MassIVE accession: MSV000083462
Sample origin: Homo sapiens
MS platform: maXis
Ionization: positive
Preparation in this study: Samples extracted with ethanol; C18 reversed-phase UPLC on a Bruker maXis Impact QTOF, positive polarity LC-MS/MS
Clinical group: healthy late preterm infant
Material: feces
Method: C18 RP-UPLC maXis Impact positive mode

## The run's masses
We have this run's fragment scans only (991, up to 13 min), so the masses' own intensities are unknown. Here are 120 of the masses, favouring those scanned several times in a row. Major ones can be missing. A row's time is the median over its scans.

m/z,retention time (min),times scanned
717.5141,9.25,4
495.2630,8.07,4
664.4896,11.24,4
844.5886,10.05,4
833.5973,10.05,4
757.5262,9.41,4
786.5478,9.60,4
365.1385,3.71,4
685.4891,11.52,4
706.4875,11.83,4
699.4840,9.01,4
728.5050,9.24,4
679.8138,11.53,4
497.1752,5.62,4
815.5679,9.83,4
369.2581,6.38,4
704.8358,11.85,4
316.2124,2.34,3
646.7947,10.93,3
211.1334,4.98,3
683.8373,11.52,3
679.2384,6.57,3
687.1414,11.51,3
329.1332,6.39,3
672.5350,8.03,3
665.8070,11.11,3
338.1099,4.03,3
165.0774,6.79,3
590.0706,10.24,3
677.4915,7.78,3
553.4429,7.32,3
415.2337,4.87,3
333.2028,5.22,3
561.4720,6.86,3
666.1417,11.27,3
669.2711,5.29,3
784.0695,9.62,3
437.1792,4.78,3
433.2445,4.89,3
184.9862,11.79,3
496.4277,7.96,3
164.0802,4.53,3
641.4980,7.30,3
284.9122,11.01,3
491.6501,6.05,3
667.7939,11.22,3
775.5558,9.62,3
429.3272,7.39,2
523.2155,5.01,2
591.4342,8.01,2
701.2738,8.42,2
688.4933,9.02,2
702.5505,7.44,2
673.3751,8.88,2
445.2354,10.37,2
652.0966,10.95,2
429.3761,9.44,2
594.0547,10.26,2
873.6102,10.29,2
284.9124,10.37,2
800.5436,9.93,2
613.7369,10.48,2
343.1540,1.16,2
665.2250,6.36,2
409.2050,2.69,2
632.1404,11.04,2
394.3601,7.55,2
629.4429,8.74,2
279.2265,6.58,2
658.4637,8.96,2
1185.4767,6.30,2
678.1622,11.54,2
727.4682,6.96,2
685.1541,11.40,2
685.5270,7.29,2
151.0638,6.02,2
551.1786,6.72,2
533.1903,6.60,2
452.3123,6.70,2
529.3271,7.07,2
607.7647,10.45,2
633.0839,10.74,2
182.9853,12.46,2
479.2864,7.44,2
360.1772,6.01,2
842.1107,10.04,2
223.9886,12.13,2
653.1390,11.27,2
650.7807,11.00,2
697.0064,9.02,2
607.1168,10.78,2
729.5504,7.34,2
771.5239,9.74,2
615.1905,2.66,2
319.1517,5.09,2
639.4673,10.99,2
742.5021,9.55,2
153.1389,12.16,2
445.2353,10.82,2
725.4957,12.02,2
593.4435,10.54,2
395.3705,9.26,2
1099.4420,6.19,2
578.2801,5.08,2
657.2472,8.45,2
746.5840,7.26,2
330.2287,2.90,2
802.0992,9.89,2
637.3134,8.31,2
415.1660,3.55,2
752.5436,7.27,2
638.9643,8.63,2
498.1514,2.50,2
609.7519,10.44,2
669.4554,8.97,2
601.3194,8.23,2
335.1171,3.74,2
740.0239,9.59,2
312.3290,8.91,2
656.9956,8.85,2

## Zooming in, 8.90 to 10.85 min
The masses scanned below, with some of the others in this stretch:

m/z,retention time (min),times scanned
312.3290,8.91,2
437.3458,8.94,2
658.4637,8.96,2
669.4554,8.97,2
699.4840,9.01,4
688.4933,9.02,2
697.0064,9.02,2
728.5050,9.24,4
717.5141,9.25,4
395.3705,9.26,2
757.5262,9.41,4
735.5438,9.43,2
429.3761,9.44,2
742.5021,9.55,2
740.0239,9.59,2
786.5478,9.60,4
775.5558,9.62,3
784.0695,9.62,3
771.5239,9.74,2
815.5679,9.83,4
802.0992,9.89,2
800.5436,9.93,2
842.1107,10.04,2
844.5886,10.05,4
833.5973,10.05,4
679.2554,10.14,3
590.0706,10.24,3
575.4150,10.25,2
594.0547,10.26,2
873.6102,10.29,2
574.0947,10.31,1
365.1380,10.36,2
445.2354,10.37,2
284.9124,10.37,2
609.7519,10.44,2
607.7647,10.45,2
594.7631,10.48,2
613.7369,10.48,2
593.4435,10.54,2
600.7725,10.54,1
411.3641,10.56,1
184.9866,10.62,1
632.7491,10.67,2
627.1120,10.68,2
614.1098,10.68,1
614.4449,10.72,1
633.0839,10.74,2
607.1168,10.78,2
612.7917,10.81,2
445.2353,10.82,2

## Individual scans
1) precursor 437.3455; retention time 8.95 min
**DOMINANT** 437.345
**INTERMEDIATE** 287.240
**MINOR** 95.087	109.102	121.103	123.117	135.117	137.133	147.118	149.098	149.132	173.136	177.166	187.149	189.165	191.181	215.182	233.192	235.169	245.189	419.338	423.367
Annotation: Precursor loses H2O to 419.338. Composition C30H45O2+; not identified further. A better scan would help confirm this. (p = 0.98).
Candidates for C30H44O2 [M+H]+, with the chance of each:
CC1CCC2(C)CCC3(C)C(=CC(=O)C4C5(C)C=CC(=O)C(C)(C)C5CCC43C)C2C1C (in silico) (8%)
CC1(C)CCC2(C)CCC3(C)C(=CC(=O)C4C5(C)C=CC(=O)C(C)(C)C5CCC43C)C2C1 (in silico) (5%)
something else (87%)

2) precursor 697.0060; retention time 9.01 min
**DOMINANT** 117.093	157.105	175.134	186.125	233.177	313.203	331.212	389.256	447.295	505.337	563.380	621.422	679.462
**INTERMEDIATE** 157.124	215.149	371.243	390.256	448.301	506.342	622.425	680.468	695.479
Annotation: Small ions: 157.124 C9H17O2+, 117.093 C6H13O2+.

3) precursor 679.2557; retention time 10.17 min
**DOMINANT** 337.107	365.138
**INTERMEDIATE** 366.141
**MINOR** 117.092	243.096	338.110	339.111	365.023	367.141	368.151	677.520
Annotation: Candidate ion formulas, none certain: C40H39O10+, score 0.21.

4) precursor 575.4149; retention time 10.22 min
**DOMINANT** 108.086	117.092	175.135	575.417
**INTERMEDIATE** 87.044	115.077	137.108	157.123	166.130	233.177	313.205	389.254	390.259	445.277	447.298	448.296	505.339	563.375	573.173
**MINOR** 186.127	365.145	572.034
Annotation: Small ions: 137.108 C8H13N2+, 115.077 C6H11O2+, 87.044 C4H7O2+.

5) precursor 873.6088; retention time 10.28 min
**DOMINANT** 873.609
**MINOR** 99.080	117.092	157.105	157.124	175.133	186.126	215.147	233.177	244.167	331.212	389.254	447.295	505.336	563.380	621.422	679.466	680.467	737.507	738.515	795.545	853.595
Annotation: Small ions: 157.124 C9H17O2+.

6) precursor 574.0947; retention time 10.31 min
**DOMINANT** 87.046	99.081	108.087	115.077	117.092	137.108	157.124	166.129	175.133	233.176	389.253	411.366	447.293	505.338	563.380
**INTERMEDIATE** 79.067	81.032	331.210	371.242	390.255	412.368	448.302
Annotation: Small ions: 137.108 C8H13N2+, 115.077 C6H11O2+.

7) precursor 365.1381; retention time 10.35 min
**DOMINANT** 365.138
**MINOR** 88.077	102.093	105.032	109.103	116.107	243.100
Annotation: Ion formula probably C20H22NaO5+. A better scan would help confirm this. (p = 0.83)

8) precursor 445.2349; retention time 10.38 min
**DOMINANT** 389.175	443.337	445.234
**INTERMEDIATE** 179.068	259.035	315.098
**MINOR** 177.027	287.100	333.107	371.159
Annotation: Precursor loses C4H8 to 389.175. Ion formula probably C20H39NaO7P+.

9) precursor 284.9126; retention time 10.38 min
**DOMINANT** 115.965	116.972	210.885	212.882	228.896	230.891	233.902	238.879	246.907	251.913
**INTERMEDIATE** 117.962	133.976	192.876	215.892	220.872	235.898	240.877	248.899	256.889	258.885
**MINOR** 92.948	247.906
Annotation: Reads as inorganic or metal-containing ion. (p = 0.80)

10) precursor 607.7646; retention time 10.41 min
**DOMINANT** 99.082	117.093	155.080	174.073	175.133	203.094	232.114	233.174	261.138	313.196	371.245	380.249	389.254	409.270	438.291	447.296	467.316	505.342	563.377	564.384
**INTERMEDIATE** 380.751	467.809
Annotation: Small ions: 117.093 C6H13O2+, 99.082 C6H11O+.

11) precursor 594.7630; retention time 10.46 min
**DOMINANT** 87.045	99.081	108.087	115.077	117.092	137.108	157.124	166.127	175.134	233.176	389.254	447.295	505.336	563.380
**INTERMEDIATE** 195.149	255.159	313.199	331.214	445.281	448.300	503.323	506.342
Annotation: Small ions: 115.077 C6H11O2+, 87.045 C4H7O2+.

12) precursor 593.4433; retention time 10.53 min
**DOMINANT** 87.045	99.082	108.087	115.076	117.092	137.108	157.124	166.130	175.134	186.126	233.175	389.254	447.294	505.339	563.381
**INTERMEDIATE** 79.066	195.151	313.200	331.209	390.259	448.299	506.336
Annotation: Small ions: 137.108 C8H13N2+, 99.082 C6H11O+, 87.045 C4H7O2+.

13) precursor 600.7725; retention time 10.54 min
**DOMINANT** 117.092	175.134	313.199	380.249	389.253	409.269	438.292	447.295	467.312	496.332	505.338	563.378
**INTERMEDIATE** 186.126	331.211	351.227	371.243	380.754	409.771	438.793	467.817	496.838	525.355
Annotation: Not annotated.

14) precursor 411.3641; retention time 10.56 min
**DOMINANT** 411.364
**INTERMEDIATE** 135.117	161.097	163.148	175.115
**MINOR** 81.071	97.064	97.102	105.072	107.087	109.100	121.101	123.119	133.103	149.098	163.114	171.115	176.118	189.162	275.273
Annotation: Ion formula probably C29H47O+. (p = 0.76)

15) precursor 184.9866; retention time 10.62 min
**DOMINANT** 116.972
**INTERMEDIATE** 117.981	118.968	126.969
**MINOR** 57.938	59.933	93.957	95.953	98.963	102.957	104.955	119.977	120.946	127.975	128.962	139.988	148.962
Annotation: Reads as inorganic or metal-containing ion. (p = 0.80)

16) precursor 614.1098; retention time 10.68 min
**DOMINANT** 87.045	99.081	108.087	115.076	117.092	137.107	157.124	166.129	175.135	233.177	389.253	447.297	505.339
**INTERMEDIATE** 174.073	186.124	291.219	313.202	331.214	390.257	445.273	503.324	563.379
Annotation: Small ions: 157.124 C9H17O2+, 87.045 C4H7O2+.

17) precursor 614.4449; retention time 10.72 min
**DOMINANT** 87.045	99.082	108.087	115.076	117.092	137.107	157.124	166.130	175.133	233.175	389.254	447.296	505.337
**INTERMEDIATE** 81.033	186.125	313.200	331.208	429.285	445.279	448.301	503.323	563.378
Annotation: Small ions: 157.124 C9H17O2+, 87.045 C4H7O2+.

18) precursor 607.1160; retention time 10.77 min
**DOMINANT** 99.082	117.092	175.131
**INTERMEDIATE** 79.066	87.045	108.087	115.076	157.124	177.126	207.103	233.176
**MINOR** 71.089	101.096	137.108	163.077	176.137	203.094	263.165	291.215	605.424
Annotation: Small ions: 137.108 C8H13N2+, 87.045 C4H7O2+.

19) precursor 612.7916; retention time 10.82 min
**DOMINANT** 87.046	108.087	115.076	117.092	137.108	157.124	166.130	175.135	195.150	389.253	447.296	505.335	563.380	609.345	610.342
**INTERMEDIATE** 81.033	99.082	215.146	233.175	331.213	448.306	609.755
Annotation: Small ions: 99.082 C6H11O+, 87.046 C4H7O2+.

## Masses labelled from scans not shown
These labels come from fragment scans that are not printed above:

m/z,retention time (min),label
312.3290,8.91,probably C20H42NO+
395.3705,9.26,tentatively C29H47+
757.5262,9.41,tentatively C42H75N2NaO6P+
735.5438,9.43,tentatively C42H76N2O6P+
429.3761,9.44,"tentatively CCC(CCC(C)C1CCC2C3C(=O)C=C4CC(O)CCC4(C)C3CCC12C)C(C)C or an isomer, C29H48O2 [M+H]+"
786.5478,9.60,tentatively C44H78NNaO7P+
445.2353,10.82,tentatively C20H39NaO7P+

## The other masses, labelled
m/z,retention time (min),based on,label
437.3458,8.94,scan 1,probably C30H45O2+
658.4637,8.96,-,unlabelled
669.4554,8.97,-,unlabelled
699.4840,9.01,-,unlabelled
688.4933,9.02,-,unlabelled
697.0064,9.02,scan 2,unlabelled
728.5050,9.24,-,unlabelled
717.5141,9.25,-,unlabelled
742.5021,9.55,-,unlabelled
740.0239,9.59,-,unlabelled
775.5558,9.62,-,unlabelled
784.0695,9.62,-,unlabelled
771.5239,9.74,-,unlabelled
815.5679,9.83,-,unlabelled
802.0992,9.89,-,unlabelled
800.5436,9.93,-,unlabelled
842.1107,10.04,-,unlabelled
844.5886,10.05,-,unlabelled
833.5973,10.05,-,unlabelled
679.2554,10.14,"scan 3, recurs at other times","unlabelled (perhaps background, or a peak's tail)"
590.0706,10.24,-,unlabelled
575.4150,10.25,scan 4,unlabelled
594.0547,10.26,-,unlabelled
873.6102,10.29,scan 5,unlabelled
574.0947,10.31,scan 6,unlabelled
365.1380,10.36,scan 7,tentatively C20H22NaO5+
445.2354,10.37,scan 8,tentatively C20H39NaO7P+
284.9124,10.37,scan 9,probably an inorganic or metal-containing ion
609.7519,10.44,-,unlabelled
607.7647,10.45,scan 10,unlabelled
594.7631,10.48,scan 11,unlabelled
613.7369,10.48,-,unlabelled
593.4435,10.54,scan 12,unlabelled
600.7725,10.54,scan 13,unlabelled
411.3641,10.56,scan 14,tentatively C29H47O+
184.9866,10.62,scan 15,probably an inorganic or metal-containing ion
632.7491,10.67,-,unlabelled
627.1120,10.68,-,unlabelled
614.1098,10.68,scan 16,unlabelled
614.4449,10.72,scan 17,unlabelled
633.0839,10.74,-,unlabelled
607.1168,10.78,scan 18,unlabelled
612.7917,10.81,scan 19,unlabelled